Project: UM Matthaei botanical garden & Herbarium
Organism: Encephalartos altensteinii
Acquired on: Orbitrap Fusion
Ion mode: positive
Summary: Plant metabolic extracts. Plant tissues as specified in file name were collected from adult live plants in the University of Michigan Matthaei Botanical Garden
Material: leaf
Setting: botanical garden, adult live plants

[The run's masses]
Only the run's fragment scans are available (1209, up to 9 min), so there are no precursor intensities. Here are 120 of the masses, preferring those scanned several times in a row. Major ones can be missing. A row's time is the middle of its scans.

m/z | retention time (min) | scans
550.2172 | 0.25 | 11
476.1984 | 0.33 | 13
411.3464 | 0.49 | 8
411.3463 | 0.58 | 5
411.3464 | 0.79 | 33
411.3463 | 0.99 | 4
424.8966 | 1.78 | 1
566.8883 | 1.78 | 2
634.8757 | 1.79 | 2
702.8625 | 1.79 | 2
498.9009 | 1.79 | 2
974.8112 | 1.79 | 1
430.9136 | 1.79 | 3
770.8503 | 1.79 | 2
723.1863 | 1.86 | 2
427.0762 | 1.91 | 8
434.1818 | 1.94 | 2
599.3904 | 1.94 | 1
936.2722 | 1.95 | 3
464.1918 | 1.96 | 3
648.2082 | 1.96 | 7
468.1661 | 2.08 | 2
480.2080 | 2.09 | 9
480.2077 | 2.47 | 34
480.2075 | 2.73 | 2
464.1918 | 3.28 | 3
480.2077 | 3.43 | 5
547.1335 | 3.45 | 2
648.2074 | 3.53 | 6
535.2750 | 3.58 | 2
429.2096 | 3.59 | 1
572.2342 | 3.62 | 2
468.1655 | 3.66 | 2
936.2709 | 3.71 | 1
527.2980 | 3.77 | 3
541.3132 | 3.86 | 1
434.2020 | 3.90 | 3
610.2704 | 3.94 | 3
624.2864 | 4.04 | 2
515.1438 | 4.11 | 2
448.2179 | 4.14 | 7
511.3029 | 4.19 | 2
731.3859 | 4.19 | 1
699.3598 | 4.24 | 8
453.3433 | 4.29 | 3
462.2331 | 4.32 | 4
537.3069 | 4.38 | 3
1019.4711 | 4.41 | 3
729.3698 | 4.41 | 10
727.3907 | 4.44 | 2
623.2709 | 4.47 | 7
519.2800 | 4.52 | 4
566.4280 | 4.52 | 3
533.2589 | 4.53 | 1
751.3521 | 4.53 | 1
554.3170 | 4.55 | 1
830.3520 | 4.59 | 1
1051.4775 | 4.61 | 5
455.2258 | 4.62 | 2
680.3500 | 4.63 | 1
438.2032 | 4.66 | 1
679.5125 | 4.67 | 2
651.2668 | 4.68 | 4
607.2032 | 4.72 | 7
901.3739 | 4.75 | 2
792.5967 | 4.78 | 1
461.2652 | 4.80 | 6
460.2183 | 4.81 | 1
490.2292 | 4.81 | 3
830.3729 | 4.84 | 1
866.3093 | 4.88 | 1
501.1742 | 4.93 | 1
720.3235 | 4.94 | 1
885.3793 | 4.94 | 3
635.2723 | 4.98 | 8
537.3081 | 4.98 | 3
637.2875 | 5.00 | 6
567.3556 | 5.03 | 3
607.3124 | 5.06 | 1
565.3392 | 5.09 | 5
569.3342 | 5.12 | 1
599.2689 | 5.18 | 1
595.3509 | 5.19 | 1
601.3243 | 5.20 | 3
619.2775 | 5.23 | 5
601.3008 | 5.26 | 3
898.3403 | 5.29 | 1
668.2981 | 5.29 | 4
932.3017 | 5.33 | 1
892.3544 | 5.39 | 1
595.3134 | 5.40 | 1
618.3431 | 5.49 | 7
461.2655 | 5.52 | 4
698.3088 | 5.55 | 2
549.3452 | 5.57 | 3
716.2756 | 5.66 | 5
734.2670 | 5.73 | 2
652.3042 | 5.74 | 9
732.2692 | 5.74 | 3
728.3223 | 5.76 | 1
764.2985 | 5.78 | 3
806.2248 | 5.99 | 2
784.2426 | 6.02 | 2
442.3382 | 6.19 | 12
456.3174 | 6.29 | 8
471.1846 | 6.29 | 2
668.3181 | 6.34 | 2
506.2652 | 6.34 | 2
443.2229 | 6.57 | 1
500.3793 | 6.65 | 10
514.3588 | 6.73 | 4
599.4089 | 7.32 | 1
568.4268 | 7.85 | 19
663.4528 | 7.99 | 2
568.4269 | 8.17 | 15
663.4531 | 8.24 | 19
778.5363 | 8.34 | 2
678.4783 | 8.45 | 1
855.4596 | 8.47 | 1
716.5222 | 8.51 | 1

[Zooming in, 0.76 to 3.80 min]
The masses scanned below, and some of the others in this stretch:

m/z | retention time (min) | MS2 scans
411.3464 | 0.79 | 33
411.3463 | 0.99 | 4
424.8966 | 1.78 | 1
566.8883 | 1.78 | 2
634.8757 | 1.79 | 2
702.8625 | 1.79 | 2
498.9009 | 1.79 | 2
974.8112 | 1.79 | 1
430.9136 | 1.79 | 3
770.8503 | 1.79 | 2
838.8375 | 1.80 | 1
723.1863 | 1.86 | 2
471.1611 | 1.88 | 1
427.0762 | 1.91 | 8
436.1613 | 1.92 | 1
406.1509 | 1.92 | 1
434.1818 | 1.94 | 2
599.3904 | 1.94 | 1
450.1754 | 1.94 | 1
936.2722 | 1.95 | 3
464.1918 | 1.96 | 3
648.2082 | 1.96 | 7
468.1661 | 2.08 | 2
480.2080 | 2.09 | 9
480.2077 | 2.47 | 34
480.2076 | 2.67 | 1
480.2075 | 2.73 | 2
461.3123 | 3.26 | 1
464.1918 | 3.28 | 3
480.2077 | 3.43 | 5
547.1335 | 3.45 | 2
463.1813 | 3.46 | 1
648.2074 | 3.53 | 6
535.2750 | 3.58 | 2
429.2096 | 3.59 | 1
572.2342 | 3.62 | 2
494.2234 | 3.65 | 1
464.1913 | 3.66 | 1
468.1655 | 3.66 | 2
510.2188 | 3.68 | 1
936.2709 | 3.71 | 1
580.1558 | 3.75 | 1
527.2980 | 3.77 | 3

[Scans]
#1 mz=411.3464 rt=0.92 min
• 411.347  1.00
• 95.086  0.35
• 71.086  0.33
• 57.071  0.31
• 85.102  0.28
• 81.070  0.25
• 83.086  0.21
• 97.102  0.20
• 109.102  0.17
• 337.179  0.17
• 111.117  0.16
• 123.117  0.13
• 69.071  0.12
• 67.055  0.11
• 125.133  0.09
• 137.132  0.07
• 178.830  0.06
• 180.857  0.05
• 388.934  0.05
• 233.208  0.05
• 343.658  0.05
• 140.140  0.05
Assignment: C25H47O4+; most likely C25H48O5 as [M+H-H2O]+. No structure assigned. Likely class: Glycerolipids.
Assigned peaks:
  m/z 411.347 C25H47O4+ (precursor)
  m/z 137.132 C10H17+
  m/z 125.133 C9H17+
  m/z 123.117 C9H15+
  m/z 111.117 C8H15+
  m/z 109.102 C8H13+
  m/z 97.102 C7H13+
  m/z 95.086 C7H11+
  m/z 85.102 C6H13+
  m/z 83.086 C6H11+
  m/z 81.070 C6H9+
  m/z 71.086 C5H11+
  m/z 69.071 C5H9+
  m/z 67.055 C5H7+
  m/z 57.071 C4H9+

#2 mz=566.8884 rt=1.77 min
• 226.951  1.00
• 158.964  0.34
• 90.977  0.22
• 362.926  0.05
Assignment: Likely salt cluster ion.

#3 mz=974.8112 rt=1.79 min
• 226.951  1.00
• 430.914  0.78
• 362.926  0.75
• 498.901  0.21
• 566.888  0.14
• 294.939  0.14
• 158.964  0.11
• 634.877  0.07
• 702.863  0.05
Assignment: Likely salt cluster ion.

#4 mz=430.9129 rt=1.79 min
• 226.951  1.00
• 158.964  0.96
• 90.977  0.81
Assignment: Likely salt cluster ion.

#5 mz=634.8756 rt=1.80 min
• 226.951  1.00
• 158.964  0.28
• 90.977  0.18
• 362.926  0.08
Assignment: Likely salt cluster ion.

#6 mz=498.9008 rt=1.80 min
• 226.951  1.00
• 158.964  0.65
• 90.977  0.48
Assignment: Likely salt cluster ion.

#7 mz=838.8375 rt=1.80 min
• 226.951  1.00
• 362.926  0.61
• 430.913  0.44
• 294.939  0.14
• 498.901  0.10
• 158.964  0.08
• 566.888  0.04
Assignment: Likely salt cluster ion.

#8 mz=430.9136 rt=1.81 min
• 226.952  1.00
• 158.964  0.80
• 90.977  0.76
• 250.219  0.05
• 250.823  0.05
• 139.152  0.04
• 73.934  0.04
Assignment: Likely salt cluster ion.

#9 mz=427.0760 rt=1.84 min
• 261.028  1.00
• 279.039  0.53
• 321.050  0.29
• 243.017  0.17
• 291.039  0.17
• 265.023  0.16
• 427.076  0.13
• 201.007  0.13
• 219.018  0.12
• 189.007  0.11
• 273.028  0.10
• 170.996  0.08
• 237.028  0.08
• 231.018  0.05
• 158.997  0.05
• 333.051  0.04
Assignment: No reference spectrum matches. Ranked ion formulas (unconfirmed): C16H21NaO10P+, score 0.18. Neutral losses: C6H10O5 to 265.023.

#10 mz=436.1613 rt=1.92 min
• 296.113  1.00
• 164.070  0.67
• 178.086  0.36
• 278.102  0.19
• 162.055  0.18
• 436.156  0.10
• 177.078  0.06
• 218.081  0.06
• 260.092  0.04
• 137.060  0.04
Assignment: Best ion formula, uncertain: C21H26NO9+.
Assigned peaks:
  m/z 436.156 C21H26NO9+ (precursor)
  m/z 296.113 C14H18NO6+ (loss of C7H8O3)
  m/z 278.102 C14H16NO5+ (loss of C7H10O4)
  m/z 260.092 C14H14NO4+ (loss of C7H12O5)
  m/z 218.081 C12H12NO3+
  m/z 178.086 C10H12NO2+
  m/z 164.070 C9H10NO2+
  m/z 162.055 C9H8NO2+
  m/z 137.060 C8H9O2+

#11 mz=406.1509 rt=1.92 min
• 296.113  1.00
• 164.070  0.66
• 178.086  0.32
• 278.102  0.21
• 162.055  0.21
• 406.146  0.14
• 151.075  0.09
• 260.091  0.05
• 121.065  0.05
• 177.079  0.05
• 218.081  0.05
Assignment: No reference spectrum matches. Ranked ion formulas (unconfirmed): C20H24NO8+, score 0.44. Low-mass fragments fit 121.065 C8H9O+.

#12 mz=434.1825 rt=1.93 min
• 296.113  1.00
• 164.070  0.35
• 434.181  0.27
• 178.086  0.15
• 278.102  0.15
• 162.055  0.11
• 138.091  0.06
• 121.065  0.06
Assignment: Best ion formula, uncertain: C22H28NO8+.
Assigned peaks:
  m/z 434.181 C22H28NO8+ (precursor)
  m/z 296.113 C14H18NO6+ (loss of C8H10O2)
  m/z 278.102 C14H16NO5+ (loss of C8H12O3)
  m/z 178.086 C10H12NO2+
  m/z 164.070 C9H10NO2+
  m/z 162.055 C9H8NO2+
  m/z 138.091 C8H12NO+
  m/z 121.065 C8H9O+

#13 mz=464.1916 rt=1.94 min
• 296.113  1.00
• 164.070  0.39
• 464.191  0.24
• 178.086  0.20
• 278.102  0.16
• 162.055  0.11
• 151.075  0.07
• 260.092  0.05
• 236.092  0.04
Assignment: C23H30NO9+; most likely C23H29NO9 as [M+H]+. No structure assigned.
Assigned peaks:
  m/z 464.191 C23H30NO9+ (precursor)
  m/z 296.113 C14H18NO6+ (loss of C9H12O3)
  m/z 278.102 C14H16NO5+ (loss of C9H14O4)
  m/z 260.092 C14H14NO4+
  m/z 236.092 C12H14NO4+
  m/z 178.086 C10H12NO2+
  m/z 164.070 C9H10NO2+
  m/z 162.055 C9H8NO2+
  m/z 151.075 C9H11O2+

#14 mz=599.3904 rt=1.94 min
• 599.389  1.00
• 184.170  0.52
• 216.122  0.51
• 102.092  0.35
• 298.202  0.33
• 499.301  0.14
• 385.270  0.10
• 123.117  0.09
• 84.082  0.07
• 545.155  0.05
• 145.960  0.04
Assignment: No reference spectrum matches. Ranked ion formulas (unconfirmed): C31H55N2O9+, score 0.41. Low-mass fragments fit 123.117 C9H15+, 102.092 C5H12NO+, 84.082 C5H10N+.

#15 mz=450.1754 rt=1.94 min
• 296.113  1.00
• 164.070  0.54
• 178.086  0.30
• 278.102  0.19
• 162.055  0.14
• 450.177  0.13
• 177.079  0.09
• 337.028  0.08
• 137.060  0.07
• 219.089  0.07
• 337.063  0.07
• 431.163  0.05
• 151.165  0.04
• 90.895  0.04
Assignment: C22H28NO9+; most likely C22H27NO9 as [M+H]+. No structure assigned.
Assigned peaks:
  m/z 450.177 C22H28NO9+ (precursor)
  m/z 296.113 C14H18NO6+ (loss of C8H10O3)
  m/z 278.102 C14H16NO5+ (loss of C8H12O4)
  m/z 178.086 C10H12NO2+
  m/z 164.070 C9H10NO2+
  m/z 162.055 C9H8NO2+
  m/z 137.060 C8H9O2+

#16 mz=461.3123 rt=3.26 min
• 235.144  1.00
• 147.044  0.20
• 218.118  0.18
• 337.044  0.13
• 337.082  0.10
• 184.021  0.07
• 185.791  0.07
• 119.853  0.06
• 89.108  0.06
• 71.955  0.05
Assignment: Best ion formula, uncertain: C25H41N4O4+.
Chance of each structure for C25H40N4O4 [M+H]+:
  CC(C)(C)C1CCC(NC(=O)NCC2CCC3CN(C4CCC(=O)NC4=O)C(=O)C3C2)CC1 (0.20)
  CC(C)(C)C1CCCCC1NC(=O)NCC1CCC2CN(C3CCC(=O)NC3=O)C(=O)C2C1 (0.04)
  something else (0.76)
Assigned peaks:
  m/z 235.144 C13H19N2O2+
  m/z 218.118 C13H16NO2+
  m/z 147.044 C9H7O2+
  m/z 89.108 C4H13N2+

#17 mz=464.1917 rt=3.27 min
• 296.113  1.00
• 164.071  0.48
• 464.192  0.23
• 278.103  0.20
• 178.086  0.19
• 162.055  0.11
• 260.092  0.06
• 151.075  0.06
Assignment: C23H30NO9+; most likely C23H29NO9 as [M+H]+. No structure assigned.
Assigned peaks:
  m/z 464.192 C23H30NO9+ (precursor)
  m/z 296.113 C14H18NO6+ (loss of C9H12O3)
  m/z 278.103 C14H16NO5+ (loss of C9H14O4)
  m/z 260.092 C14H14NO4+
  m/z 178.086 C10H12NO2+
  m/z 164.071 C9H10NO2+
  m/z 162.055 C9H8NO2+
  m/z 151.075 C9H11O2+

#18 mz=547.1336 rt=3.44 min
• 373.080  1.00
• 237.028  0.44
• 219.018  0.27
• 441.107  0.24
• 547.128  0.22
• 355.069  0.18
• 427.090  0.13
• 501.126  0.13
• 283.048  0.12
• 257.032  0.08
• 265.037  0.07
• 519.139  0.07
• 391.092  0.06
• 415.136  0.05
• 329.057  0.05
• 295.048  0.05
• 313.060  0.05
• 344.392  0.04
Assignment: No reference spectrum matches. Ranked ion formulas (unconfirmed): C20H27N4O12S+, score 0.35.

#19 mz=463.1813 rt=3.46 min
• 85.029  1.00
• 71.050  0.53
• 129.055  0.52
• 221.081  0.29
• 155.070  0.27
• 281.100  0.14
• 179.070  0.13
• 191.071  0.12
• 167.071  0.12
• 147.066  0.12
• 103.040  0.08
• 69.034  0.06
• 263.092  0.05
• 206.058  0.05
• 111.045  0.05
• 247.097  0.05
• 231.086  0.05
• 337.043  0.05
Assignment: Likely Forsythoside E, CC1OC(OCC2OC(OCCc3ccc(O)c(O)c3)C(O)C(O)C2O)C(O)C(O)C1O or a close isomer (C20H30O12, [M+H]+). Likely class: Organooxygen compounds.
Assigned peaks:
  m/z 247.097 C14H15O4+
  m/z 231.086 C10H15O6+
  m/z 221.081 C12H13O4+
  m/z 191.071 C11H11O3+
  m/z 179.070 C10H11O3+
  m/z 167.071 C9H11O3+
  m/z 155.070 C8H11O3+
  m/z 147.066 C6H11O4+
  m/z 129.055 C6H9O3+
  m/z 111.045 C6H7O2+
  m/z 103.040 C4H7O3+
  m/z 85.029 C4H5O2+
  m/z 71.050 C4H7O+
  m/z 69.034 C4H5O+

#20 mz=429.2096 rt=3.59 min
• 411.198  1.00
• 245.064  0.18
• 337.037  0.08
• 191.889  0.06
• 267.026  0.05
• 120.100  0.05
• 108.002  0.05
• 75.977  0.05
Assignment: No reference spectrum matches. Ranked ion formulas (unconfirmed): C23H27F2N4O2+, score 0.25. Neutral losses: H2O to 411.198.

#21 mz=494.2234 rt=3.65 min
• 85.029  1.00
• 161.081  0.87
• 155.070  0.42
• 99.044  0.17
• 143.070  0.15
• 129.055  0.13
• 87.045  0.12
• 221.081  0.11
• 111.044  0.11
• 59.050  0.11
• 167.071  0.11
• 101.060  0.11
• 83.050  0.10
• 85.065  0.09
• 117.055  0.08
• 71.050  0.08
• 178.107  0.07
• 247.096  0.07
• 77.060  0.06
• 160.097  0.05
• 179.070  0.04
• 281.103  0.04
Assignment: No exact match. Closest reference: Hexopyranoside, 3,4-dimethoxyphenyl 6-O-(6-deoxy-alpha-L-mannopyranosyl)-, COc1ccc(OC2OC(COC3OC(C)C(O)C(O)C3O)C(O)C(O)C2O)cc1OC ([M+NH4]+ 480.2076), shifted by +14.0157 (+CH2). Likely C21H32O12, observed as [M+NH4]+. The link is tentative.
Assigned peaks:
  m/z 247.096 C14H15O4+
  m/z 221.081 C12H13O4+
  m/z 179.070 C10H11O3+
  m/z 178.107 C7H16NO4+
  m/z 167.071 C9H11O3+
  m/z 161.081 C7H13O4+
  m/z 160.097 C7H14NO3+
  m/z 155.070 C8H11O3+
  m/z 143.070 C7H11O3+
  m/z 129.055 C6H9O3+
  m/z 117.055 C5H9O3+
  m/z 111.044 C6H7O2+
  m/z 101.060 C5H9O2+
  m/z 99.044 C5H7O2+
  m/z 87.045 C4H7O2+
  m/z 85.065 C5H9O+
  m/z 85.029 C4H5O2+
  m/z 83.050 C5H7O+
  m/z 71.050 C4H7O+
  m/z 59.050 C3H7O+

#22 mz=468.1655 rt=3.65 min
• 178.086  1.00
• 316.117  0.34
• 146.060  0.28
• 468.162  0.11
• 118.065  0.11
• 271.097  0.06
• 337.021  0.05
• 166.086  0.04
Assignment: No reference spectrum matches. Ranked ion formulas (unconfirmed): C25H26NO8+, score 0.89. Assuming C25H26NO8+: peaks explained: 316.117 C17H18NO5+, 271.097 C16H15O4+, 178.086 C10H12NO2+, 166.086 C9H12NO2+, 146.060 C9H8NO+, 118.065 C8H8N+.

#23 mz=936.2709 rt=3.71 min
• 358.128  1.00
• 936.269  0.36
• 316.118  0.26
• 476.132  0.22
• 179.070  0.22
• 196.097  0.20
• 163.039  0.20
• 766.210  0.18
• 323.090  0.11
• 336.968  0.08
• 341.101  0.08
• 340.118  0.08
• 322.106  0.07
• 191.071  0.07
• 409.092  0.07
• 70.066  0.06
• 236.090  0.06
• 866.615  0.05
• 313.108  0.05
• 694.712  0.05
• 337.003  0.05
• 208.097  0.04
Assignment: Best ion formula, uncertain: C42H50NO23+. This ion alone may not settle the call.
Assigned peaks:
  m/z 936.269 C42H50NO23+ (precursor)
  m/z 766.210 C38H38O17+•
  m/z 409.092 C22H17O8+
  m/z 358.128 C19H20NO6+
  m/z 341.101 C19H17O6+
  m/z 340.118 C19H18NO5+
  m/z 337.003 C10H9O13+
  m/z 336.968 C9H5O14+
  m/z 323.090 C19H15O5+
  m/z 316.118 C17H18NO5+
  m/z 313.108 C18H17O5+
  m/z 208.097 C11H14NO3+
  m/z 196.097 C10H14NO3+
  m/z 191.071 C11H11O3+
  m/z 179.070 C10H11O3+
  m/z 163.039 C9H7O3+
  m/z 70.066 C4H8N+

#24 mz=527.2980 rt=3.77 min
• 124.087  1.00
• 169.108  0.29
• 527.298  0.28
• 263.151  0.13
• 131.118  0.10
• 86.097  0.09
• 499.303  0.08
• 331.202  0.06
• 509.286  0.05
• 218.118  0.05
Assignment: C27H39N6O5+; most likely C27H38N6O5 as [M+H]+. No structure assigned.
Assigned peaks:
  m/z 527.298 C27H39N6O5+ (precursor)
  m/z 509.286 C27H37N6O4+ (loss of H2O)
  m/z 499.303 C26H39N6O4+ (loss of CO)
  m/z 331.202 C19H27N2O3+ (loss of C8H12N4O2)
  m/z 263.151 C13H19N4O2+
  m/z 218.118 C13H16NO2+
  m/z 169.108 C7H13N4O+
  m/z 131.118 C6H15N2O+
  m/z 124.087 C6H10N3+
  m/z 86.097 C5H12N+

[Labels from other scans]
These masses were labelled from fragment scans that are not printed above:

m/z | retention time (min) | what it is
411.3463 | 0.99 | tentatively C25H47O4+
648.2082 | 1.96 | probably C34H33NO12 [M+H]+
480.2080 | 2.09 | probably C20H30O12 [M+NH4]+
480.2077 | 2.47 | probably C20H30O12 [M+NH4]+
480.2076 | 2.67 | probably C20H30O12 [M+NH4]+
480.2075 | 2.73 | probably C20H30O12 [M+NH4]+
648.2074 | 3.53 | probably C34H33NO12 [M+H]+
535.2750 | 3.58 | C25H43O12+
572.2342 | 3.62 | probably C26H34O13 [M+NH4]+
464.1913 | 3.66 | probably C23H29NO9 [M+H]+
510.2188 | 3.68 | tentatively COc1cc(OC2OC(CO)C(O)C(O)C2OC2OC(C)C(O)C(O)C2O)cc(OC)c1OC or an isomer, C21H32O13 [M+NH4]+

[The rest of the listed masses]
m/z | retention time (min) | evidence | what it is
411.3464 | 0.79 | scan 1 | probably C25H48O5 [M+H-H2O]+
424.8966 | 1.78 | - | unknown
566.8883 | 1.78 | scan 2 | probably a salt cluster ion
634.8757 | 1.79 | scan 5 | probably a salt cluster ion
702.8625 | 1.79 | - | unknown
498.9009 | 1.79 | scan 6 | probably a salt cluster ion
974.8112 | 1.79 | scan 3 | probably a salt cluster ion
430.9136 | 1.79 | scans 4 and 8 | probably a salt cluster ion
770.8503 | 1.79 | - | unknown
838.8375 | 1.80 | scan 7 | probably a salt cluster ion
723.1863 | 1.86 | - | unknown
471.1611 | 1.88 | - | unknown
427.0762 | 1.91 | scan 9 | unknown
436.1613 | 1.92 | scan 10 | tentatively C21H26NO9+
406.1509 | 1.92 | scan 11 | unknown
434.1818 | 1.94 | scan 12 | tentatively C22H28NO8+
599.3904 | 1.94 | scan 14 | unknown
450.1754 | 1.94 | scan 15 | probably C22H27NO9 [M+H]+
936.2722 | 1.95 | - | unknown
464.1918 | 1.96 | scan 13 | probably C23H29NO9 [M+H]+
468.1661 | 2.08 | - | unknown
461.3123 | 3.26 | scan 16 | tentatively C25H41N4O4+
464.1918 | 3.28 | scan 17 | probably C23H29NO9 [M+H]+
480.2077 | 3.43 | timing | probably [M+NH4]+ of the molecule that gives 463.1813 (likely Forsythoside E or an isomer)
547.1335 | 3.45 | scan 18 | unknown
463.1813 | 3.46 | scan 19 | likely Forsythoside E or an isomer, C20H30O12 [M+H]+
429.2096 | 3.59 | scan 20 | unknown
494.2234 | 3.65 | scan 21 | probably C21H32O12 [M+NH4]+
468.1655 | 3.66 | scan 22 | unknown
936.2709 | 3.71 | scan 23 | tentatively C42H50NO23+
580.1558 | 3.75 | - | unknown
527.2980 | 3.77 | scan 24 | probably C27H38N6O5 [M+H]+

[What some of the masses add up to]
- At 3.46 min, 2 masses probably come from one molecule, likely Forsythoside E or an isomer (C20H30O12): 463.1813 [M+H]+ and 480.2077 [M+NH4]+.